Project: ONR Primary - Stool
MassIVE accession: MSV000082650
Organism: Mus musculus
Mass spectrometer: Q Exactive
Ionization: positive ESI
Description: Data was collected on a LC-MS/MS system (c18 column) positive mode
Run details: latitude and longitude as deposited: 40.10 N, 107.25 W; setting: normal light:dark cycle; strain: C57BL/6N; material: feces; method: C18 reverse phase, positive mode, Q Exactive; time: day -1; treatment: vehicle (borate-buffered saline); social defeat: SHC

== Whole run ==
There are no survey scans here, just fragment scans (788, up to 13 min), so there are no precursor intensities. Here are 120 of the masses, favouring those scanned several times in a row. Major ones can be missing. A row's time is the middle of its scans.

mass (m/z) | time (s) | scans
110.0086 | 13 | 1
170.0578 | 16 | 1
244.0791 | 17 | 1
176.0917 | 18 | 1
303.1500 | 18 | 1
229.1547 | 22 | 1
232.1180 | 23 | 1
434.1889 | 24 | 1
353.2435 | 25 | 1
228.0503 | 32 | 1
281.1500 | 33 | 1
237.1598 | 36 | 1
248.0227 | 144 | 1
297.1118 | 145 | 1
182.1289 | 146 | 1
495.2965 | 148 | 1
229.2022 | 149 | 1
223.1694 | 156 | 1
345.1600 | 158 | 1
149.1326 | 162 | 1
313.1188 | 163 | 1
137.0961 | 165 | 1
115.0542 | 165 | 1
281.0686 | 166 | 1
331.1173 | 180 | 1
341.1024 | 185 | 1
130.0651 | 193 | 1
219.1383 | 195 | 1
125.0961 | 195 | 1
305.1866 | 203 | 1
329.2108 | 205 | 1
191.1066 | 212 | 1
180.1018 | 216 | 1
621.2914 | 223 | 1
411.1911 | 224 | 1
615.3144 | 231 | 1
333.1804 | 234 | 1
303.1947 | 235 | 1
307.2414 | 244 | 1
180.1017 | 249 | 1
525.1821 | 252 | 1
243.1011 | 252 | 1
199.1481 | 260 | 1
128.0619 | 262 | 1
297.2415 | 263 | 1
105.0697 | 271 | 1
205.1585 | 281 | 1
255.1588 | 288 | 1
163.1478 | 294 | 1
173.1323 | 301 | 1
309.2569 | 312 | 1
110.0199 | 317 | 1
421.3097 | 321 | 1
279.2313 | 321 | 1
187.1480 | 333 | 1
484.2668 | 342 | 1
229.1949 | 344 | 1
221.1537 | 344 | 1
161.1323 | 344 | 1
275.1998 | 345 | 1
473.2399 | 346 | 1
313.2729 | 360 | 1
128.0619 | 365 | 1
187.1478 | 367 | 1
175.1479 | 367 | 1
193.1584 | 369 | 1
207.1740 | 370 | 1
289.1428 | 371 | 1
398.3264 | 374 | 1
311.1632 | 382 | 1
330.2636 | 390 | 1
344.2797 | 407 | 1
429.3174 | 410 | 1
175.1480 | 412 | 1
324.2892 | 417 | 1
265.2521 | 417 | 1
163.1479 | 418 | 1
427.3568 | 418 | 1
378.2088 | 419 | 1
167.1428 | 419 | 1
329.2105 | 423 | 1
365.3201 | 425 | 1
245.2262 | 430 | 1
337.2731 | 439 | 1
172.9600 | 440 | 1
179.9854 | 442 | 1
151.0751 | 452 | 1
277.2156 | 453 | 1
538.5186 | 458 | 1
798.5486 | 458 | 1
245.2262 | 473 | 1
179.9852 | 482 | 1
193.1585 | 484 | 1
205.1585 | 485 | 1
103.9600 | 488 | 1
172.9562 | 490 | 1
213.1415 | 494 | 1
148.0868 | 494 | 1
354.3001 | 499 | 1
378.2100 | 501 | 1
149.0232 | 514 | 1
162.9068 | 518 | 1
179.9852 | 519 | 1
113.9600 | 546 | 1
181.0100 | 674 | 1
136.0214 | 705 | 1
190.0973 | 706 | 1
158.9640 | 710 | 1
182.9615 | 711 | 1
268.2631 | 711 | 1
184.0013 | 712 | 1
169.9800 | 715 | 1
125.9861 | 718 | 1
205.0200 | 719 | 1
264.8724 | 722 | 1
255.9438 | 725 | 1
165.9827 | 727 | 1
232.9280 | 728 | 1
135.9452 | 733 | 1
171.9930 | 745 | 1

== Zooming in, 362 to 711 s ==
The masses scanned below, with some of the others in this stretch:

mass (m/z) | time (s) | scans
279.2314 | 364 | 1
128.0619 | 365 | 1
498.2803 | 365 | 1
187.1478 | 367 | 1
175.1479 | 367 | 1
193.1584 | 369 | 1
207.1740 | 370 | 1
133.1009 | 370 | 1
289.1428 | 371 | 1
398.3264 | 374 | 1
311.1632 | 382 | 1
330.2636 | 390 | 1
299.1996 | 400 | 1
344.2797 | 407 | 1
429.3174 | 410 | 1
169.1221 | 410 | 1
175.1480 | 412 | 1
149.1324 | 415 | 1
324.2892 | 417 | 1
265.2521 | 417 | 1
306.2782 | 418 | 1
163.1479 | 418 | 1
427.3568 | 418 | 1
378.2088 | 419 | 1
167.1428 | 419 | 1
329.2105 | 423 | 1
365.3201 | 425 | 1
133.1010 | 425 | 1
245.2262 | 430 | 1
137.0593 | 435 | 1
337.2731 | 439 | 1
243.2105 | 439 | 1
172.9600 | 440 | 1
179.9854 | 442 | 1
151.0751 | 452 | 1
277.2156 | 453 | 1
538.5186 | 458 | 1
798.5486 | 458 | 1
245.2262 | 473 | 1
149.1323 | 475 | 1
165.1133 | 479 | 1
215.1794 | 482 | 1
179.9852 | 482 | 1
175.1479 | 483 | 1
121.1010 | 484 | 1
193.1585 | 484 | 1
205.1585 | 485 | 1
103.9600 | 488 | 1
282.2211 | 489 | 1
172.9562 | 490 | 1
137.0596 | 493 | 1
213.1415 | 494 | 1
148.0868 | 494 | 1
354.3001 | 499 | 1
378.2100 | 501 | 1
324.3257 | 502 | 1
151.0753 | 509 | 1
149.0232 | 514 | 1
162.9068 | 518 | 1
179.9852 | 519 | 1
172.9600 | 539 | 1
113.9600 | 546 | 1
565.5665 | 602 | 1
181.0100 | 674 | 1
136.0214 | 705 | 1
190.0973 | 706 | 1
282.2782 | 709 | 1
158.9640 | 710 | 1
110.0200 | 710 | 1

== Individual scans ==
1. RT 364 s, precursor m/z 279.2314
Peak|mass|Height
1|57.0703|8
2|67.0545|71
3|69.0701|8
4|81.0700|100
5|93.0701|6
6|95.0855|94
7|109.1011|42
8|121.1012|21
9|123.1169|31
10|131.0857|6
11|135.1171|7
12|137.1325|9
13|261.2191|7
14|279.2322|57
Ion formula C18H31O2+; adduct and structure open. (p = 1.00).
Assigned peaks: 57.0703 C4H9+; 67.0545 C5H7+; 69.0701 C5H9+; 81.0700 C6H9+; 93.0701 C7H9+; 95.0855 C7H11+; 109.1011 C8H13+; 121.1012 C9H13+; 123.1169 C9H15+; 131.0857 C10H11+; 135.1171 C10H15+; 137.1325 C10H17+; 279.2322 C18H31O2+ (precursor)

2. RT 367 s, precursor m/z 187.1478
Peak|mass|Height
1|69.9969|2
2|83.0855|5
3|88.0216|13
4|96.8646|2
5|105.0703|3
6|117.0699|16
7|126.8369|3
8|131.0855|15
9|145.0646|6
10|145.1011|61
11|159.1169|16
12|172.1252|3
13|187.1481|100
Ion formula C14H19+; adduct and structure open. (p = 0.99).
Assigned peaks: 83.0855 C6H11+; 105.0703 C8H9+ (C6H10 lost); 117.0699 C9H9+ (C5H10 lost); 131.0855 C10H11+ (C4H8 lost); 145.1011 C11H13+ (C3H6 lost); 159.1169 C12H15+ (C2H4 lost); 187.1481 C14H19+ (precursor)

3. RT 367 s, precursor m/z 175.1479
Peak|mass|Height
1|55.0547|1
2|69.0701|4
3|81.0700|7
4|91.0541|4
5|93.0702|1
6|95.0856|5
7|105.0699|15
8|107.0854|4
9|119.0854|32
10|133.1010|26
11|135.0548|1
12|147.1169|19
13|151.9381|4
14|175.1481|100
Ion formula C13H19+; adduct and structure open. (p = 1.00).
Assigned peaks: 69.0701 C5H9+; 81.0700 C6H9+ (C7H10 lost); 91.0541 C7H7+ (C6H12 lost); 93.0702 C7H9+ (C6H10 lost); 95.0856 C7H11+ (C6H8 lost); 105.0699 C8H9+ (C5H10 lost); 107.0854 C8H11+ (C5H8 lost); 119.0854 C9H11+ (C4H8 lost); 133.1010 C10H13+ (C3H6 lost); 147.1169 C11H15+ (C2H4 lost); 175.1481 C13H19+ (precursor)

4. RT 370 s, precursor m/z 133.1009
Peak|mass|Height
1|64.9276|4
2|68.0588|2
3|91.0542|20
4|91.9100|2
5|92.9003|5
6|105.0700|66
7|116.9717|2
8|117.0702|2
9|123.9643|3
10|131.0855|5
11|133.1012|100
Ion formula C10H13+; adduct and structure open. (p = 1.00).
Assigned peaks: 91.0542 C7H7+ (C3H6 lost); 105.0700 C8H9+ (C2H4 lost); 133.1012 C10H13+ (precursor)

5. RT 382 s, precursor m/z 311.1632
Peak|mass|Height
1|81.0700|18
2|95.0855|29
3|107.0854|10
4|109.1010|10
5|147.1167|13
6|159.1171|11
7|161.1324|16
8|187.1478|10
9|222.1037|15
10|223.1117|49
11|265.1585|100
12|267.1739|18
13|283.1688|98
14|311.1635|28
Ion formula C20H23O3+; adduct and structure open. (p = 0.97).
Assigned peaks: 81.0700 C6H9+; 95.0855 C7H11+; 107.0854 C8H11+; 109.1010 C8H13+; 147.1167 C11H15+; 159.1171 C12H15+; 161.1324 C12H17+; 187.1478 C14H19+; 222.1037 C16H14O+•; 223.1117 C16H15O+ (C4H8O2 lost); 265.1585 C19H21O+ (CH2O2 lost); 267.1739 C19H23O+ (CO2 lost); 283.1688 C19H23O2+ (CO lost); 311.1635 C20H23O3+ (precursor)

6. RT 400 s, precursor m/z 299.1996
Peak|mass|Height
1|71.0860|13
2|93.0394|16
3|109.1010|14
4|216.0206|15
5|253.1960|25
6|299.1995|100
Ion formula C20H27O2+; adduct and structure open. (p = 0.91).
Assigned peaks: 71.0860 C5H11+; 109.1010 C8H13+; 253.1960 C19H25+ (CH2O2 lost); 299.1995 C20H27O2+ (precursor)

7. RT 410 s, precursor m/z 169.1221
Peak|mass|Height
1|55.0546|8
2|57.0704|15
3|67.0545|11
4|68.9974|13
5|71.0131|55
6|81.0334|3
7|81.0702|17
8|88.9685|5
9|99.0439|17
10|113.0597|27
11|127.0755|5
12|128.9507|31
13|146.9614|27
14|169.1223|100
Likely formula C10H16O2 ([M+H]+, ion C10H17O2+). (p = 0.93).
Candidates for C10H16O2 [M+H]+, with the chance of each: dec-1-ene-1,3-dione, CCCCCCCC(=O)C=C=O (0.23); 4-heptyloxet-2-one, CCCCCCCC1=CC(=O)O1 (0.04); 3-octylideneoxiran-2-one, CCCCCCCC=C1OC1=O (0.03); something else (0.70)
Assigned peaks: 55.0546 C4H7+; 57.0704 C4H9+; 67.0545 C5H7+; 68.9974 C3HO2+; 71.0131 C3H3O2+ (C7H14 lost); 81.0334 C5H5O+ (C5H12O lost); 81.0702 C6H9+ (C4H8O2 lost); 99.0439 C5H7O2+ (C5H10 lost); 113.0597 C6H9O2+ (C4H8 lost); 127.0755 C7H11O2+ (C3H6 lost); 169.1223 C10H17O2+ (precursor)

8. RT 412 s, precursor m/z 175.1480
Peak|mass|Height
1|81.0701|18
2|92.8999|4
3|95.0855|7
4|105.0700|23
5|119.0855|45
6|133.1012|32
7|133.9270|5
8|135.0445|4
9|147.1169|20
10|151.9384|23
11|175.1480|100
Ion formula C13H19+; adduct and structure open. (p = 1.00).
Assigned peaks: 81.0701 C6H9+ (C7H10 lost); 95.0855 C7H11+ (C6H8 lost); 105.0700 C8H9+ (C5H10 lost); 119.0855 C9H11+ (C4H8 lost); 133.1012 C10H13+ (C3H6 lost); 147.1169 C11H15+ (C2H4 lost); 175.1480 C13H19+ (precursor)

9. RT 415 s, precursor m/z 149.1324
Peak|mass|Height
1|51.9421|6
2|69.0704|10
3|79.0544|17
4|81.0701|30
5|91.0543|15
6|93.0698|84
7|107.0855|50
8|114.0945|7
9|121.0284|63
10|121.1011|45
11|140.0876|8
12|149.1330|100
Ion formula C11H17+; adduct and structure open. (p = 1.00).
Assigned peaks: 69.0704 C5H9+ (C6H8 lost); 79.0544 C6H7+ (C5H10 lost); 81.0701 C6H9+ (C5H8 lost); 91.0543 C7H7+ (C4H10 lost); 93.0698 C7H9+ (C4H8 lost); 107.0855 C8H11+ (C3H6 lost); 121.1011 C9H13+ (C2H4 lost); 149.1330 C11H17+ (precursor)

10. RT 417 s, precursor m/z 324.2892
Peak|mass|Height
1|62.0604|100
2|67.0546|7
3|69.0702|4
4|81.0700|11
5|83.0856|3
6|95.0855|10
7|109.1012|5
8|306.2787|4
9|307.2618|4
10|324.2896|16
[M+H]+ of NAE 18:2, C20H37NO2. (p = 0.99).
Assigned peaks: 62.0604 C2H8NO+; 67.0546 C5H7+; 69.0702 C5H9+; 81.0700 C6H9+; 95.0855 C7H11+; 109.1012 C8H13+; 324.2896 C20H38NO2+ (precursor)

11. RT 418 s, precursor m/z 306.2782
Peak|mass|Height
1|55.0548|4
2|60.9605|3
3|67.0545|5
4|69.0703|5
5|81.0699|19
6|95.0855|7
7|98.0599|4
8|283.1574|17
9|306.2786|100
Elutes with scan 10, and the two masses fit one molecule, C20H37NO2, as [M+H]+ there and [M+H-H2O]+ here. So this ion is probably C20H36NO+.
Assigned peaks: 55.0548 C4H7+; 67.0545 C5H7+; 69.0703 C5H9+; 81.0699 C6H9+; 95.0855 C7H11+; 98.0599 C5H8NO+; 306.2786 C20H36NO+ (precursor)

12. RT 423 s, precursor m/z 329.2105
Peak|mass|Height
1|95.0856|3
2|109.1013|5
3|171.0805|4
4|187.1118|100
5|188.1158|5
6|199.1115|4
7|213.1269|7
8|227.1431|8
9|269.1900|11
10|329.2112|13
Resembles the [M+H]+ spectrum of 1,4a-dimethyl-9-oxo-7-propan-2-yl-3,4,10,10a-tetrahydro-2H-phenanthrene-1-carboxylic acid (CC(C)c1ccc2c(c1)C(=O)CC1C(C)(C(=O)O)CCCC21C, m/z 315.1955); the precursor differs by +CH2. (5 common, 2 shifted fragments) Likely C21H28O3, observed as [M+H]+. Suggests one more CH2 (methylated form or homolog). Treat the relationship as a lead only.
Assigned peaks: 171.0805 C12H11O+; 187.1118 C13H15O+; 199.1115 C14H15O+; 213.1269 C15H17O+; 227.1431 C16H19O+; 269.1900 C19H25O+ (C2H4O2 lost); 329.2112 C21H29O3+ (precursor)

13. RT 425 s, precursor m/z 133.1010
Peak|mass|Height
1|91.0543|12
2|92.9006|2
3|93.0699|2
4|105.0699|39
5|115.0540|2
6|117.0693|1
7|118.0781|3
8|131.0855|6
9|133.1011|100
Ion formula C10H13+; adduct and structure open. (p = 1.00).
Assigned peaks: 91.0543 C7H7+ (C3H6 lost); 93.0699 C7H9+ (C3H4 lost); 105.0699 C8H9+ (C2H4 lost); 133.1011 C10H13+ (precursor)

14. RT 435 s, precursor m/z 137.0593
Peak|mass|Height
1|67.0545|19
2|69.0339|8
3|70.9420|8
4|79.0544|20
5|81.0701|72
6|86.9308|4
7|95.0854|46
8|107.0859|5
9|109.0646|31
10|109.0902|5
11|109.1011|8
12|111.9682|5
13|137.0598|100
Ion formula C8H9O2+; adduct and structure open. Possibly formed in the source. (p = 1.00).
Assigned peaks: 67.0545 C5H7+ (C3H2O2 lost); 69.0339 C4H5O+ (C4H4O lost); 79.0544 C6H7+ (C2H2O2 lost); 81.0701 C6H9+ (C2O2 lost); 109.0646 C7H9O+ (CO lost); 137.0598 C8H9O2+ (precursor)

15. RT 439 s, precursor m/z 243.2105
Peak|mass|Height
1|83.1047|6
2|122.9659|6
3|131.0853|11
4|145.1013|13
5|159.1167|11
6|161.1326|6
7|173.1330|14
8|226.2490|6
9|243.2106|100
Ion formula C18H27+; adduct and structure open. (p = 1.00).
Candidates for C18H26 [M+H]+, with the chance of each: octadeca-8,10-dien-6,12-diyne, CCCCCC#CC=CC=CC#CCCCCC (0.10); something else (0.90)
Assigned peaks: 131.0853 C10H11+; 145.1013 C11H13+ (C7H14 lost); 159.1167 C12H15+ (C6H12 lost); 161.1326 C12H17+ (C6H10 lost); 173.1330 C13H17+ (C5H10 lost); 243.2106 C18H27+ (precursor)

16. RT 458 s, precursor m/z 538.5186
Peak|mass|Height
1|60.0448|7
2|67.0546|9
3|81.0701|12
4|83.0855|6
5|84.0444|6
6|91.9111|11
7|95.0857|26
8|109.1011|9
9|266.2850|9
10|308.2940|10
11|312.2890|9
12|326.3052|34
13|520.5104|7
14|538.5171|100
Ion formula C34H68NO3+; adduct and structure open. (p = 0.99).
Assigned peaks: 60.0448 C2H6NO+; 67.0546 C5H7+; 81.0701 C6H9+; 83.0855 C6H11+; 84.0444 C4H6NO+; 95.0857 C7H11+; 109.1011 C8H13+; 266.2850 C18H36N+; 308.2940 C20H38NO+; 312.2890 C19H38NO2+; 326.3052 C20H40NO2+; 520.5104 C34H66NO2+ (H2O lost); 538.5171 C34H68NO3+ (precursor)

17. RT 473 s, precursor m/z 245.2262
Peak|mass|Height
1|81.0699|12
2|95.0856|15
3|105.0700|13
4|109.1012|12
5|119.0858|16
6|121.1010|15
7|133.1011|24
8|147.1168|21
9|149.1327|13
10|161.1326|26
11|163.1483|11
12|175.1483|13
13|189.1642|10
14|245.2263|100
Ion formula C18H29+; adduct and structure open. (p = 1.00).
Assigned peaks: 81.0699 C6H9+; 95.0856 C7H11+; 105.0700 C8H9+; 109.1012 C8H13+; 119.0858 C9H11+; 121.1010 C9H13+; 133.1011 C10H13+; 147.1168 C11H15+ (C7H14 lost); 149.1327 C11H17+ (C7H12 lost); 161.1326 C12H17+ (C6H12 lost); 163.1483 C12H19+ (C6H10 lost); 175.1483 C13H19+ (C5H10 lost); 189.1642 C14H21+ (C4H8 lost); 245.2263 C18H29+ (precursor)

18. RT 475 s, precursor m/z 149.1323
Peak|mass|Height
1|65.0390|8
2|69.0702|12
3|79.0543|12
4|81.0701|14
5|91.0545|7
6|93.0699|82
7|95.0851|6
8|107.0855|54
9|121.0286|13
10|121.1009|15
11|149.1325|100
Ion formula C11H17+; adduct and structure open. (p = 1.00).
Assigned peaks: 65.0390 C5H5+ (C6H12 lost); 69.0702 C5H9+ (C6H8 lost); 79.0543 C6H7+ (C5H10 lost); 81.0701 C6H9+ (C5H8 lost); 91.0545 C7H7+ (C4H10 lost); 93.0699 C7H9+ (C4H8 lost); 95.0851 C7H11+ (C4H6 lost); 107.0855 C8H11+ (C3H6 lost); 121.1009 C9H13+ (C2H4 lost); 149.1325 C11H17+ (precursor)

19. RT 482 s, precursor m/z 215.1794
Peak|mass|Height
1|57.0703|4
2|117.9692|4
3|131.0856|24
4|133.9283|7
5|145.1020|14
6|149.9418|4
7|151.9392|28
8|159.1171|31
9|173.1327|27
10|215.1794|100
Ion formula C16H23+; adduct and structure open. (p = 1.00).
Assigned peaks: 57.0703 C4H9+; 131.0856 C10H11+ (C6H12 lost); 145.1020 C11H13+ (C5H10 lost); 159.1171 C12H15+ (C4H8 lost); 173.1327 C13H17+ (C3H6 lost); 215.1794 C16H23+ (precursor)

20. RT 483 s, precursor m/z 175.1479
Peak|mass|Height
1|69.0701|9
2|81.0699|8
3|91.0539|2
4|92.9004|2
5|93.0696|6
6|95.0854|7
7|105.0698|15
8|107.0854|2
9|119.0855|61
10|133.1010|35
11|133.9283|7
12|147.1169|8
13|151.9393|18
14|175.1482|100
Ion formula C13H19+; adduct and structure open. (p = 1.00).
Candidates for C13H20O [M+H-H2O]+, with the chance of each: 2,5,5-trimethyl-1,3,6,7-tetrahydronaphthalen-2-ol, CC1(O)CC=C2C(=CCCC2(C)C)C1 (0.12); CC1=CC2=CC(O)CC(C)(C)C2CC1 (in silico) (0.03); something else (0.85)
Assigned peaks: 69.0701 C5H9+; 81.0699 C6H9+ (C7H10 lost); 93.0696 C7H9+ (C6H10 lost); 95.0854 C7H11+ (C6H8 lost); 105.0698 C8H9+ (C5H10 lost); 119.0855 C9H11+ (C4H8 lost); 133.1010 C10H13+ (C3H6 lost); 147.1169 C11H15+ (C2H4 lost); 175.1482 C13H19+ (precursor)

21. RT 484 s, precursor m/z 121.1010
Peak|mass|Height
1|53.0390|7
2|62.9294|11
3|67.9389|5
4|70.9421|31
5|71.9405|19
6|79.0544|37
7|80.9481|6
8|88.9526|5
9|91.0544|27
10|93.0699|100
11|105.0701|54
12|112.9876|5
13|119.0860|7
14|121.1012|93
Ion formula C9H13+; adduct and structure open. (p = 1.00).
Assigned peaks: 53.0390 C4H5+ (C5H8 lost); 79.0544 C6H7+ (C3H6 lost); 91.0544 C7H7+ (C2H6 lost); 93.0699 C7H9+ (C2H4 lost); 105.0701 C8H9+ (CH4 lost); 121.1012 C9H13+ (precursor)

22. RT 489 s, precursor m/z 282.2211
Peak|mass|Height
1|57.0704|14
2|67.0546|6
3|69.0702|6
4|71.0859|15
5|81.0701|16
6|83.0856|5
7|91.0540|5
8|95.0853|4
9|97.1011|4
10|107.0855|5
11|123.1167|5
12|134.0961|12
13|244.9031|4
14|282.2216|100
Ion formula C20H28N+; adduct and structure open. (p = 0.99).
Assigned peaks: 57.0704 C4H9+; 67.0546 C5H7+; 69.0702 C5H9+; 71.0859 C5H11+; 81.0701 C6H9+; 83.0856 C6H11+; 91.0540 C7H7+; 95.0853 C7H11+; 97.1011 C7H13+; 107.0855 C8H11+; 123.1167 C9H15+; 134.0961 C9H12N+; 282.2216 C20H28N+ (precursor)

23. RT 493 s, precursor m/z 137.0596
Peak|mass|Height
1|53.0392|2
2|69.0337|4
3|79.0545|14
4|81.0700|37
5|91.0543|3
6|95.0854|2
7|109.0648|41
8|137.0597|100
Ion formula C8H9O2+; adduct and structure open. (p = 1.00).
Assigned peaks: 53.0392 C4H5+ (C4H4O2 lost); 69.0337 C4H5O+ (C4H4O lost); 79.0545 C6H7+ (C2H2O2 lost); 81.0700 C6H9+ (C2O2 lost); 91.0543 C7H7+ (CH2O2 lost); 109.0648 C7H9O+ (CO lost); 137.0597 C8H9O2+ (precursor)

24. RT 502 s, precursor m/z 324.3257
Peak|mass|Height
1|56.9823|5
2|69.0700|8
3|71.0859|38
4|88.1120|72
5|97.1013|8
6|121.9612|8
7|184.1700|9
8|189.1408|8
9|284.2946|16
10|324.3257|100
Ion formula C21H42NO+; adduct and structure open. (p = 1.00).
Assigned peaks: 69.0700 C5H9+; 71.0859 C5H11+; 88.1120 C5H14N+; 97.1013 C7H13+; 184.1700 C11H22NO+; 284.2946 C18H38NO+ (C3H4 lost); 324.3257 C21H42NO+ (precursor)

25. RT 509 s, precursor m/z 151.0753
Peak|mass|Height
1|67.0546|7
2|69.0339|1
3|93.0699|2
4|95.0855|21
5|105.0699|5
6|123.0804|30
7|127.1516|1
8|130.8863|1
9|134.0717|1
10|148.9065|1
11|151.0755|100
Ion formula C9H11O2+; adduct and structure open. (p = 1.00).
Assigned peaks: 67.0546 C5H7+ (C4H4O2 lost); 69.0339 C4H5O+ (C5H6O lost); 93.0699 C7H9+ (C2H2O2 lost); 95.0855 C7H11+ (C2O2 lost); 105.0699 C8H9+ (CH2O2 lost); 123.0804 C8H11O+ (CO lost); 151.0755 C9H11O2+ (precursor)

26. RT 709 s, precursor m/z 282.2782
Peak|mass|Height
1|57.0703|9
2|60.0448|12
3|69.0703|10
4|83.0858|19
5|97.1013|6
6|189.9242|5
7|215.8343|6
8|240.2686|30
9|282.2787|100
Ion formula C18H36NO+; adduct and structure open. (p = 1.00).
Candidates, with the chance of each: N-[(E)-hexadec-2-enyl]acetamide, CCCCCCCCCCCCCC=CCNC(C)=O as [M+H]+ (0.44); N-[(2S,3R)-3-hydroxyhexadecan-2-yl]acetamide, CCCCCCCCCCCCCC(O)C(C)NC(C)=O as [M+H-H2O]+ (0.08); something else (0.48)
Assigned peaks: 57.0703 C4H9+; 60.0448 C2H6NO+; 69.0703 C5H9+; 83.0858 C6H11+; 97.1013 C7H13+; 240.2686 C16H34N+ (C2H2O lost); 282.2787 C18H36NO+ (precursor)

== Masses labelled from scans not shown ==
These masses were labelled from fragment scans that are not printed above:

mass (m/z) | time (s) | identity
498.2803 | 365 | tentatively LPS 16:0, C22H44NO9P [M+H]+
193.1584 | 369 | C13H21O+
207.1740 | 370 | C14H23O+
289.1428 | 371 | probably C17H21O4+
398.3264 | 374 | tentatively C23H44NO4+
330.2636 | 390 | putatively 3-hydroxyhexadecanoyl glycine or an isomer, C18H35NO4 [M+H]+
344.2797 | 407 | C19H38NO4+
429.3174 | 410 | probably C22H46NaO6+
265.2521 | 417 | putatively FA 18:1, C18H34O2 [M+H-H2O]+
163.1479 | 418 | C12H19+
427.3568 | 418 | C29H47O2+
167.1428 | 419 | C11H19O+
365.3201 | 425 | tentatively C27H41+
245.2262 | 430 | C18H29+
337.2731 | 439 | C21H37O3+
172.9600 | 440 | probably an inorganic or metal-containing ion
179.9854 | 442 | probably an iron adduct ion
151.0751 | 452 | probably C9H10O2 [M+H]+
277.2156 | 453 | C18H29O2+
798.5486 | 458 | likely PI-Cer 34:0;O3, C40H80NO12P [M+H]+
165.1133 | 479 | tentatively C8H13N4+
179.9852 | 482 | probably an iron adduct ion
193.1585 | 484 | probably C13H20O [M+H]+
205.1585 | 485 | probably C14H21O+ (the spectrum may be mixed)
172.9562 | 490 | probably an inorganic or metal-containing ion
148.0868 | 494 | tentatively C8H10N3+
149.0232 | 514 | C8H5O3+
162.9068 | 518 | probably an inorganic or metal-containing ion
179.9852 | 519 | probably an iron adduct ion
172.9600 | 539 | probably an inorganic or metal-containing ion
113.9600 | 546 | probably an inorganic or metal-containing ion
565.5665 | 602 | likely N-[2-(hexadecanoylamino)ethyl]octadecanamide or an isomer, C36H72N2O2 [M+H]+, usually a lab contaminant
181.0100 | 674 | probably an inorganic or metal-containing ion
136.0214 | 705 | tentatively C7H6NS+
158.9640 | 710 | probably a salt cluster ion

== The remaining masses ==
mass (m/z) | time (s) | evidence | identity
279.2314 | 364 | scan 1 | C18H31O2+
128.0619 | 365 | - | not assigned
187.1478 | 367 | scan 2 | C14H19+
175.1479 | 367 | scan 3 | C13H19+
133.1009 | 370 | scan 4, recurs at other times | C10H13+ (perhaps background, or a peak's tail)
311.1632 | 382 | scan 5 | C20H23O3+
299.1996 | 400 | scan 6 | C20H27O2+
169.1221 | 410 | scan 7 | probably C10H16O2 [M+H]+
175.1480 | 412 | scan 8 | C13H19+
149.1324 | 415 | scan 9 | C11H17+
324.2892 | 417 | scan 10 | NAE 18:2, C20H37NO2 [M+H]+
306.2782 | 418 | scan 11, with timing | probably [M+H-H2O]+ of the molecule that gives 324.2892 (NAE 18:2)
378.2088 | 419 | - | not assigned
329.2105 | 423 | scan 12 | probably C21H28O3 [M+H]+
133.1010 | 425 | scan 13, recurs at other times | C10H13+ (perhaps background, or a peak's tail)
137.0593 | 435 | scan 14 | C8H9O2+
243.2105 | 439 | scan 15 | C18H27+
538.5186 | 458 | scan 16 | C34H68NO3+
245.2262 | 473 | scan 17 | C18H29+
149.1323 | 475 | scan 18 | C11H17+
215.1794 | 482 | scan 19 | C16H23+
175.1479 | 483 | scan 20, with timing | probably [M+H-H2O]+ of the molecule that gives 193.1585 (C13H20O)
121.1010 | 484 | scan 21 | C9H13+
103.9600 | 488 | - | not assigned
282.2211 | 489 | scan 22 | C20H28N+
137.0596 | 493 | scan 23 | C8H9O2+
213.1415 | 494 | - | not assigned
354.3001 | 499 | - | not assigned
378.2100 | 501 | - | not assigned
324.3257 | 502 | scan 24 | C21H42NO+
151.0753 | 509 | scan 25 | C9H11O2+
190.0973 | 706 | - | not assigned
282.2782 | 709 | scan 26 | C18H36NO+
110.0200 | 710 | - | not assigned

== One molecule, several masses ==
- At 417 s, 2 masses probably come from one molecule, NAE 18:2 (C20H37NO2): 324.2892 [M+H]+ and 306.2782 [M+H-H2O]+.
- At 484 s, 2 masses probably come from one molecule, C13H20O: 193.1585 [M+H]+ and 175.1479 [M+H-H2O]+.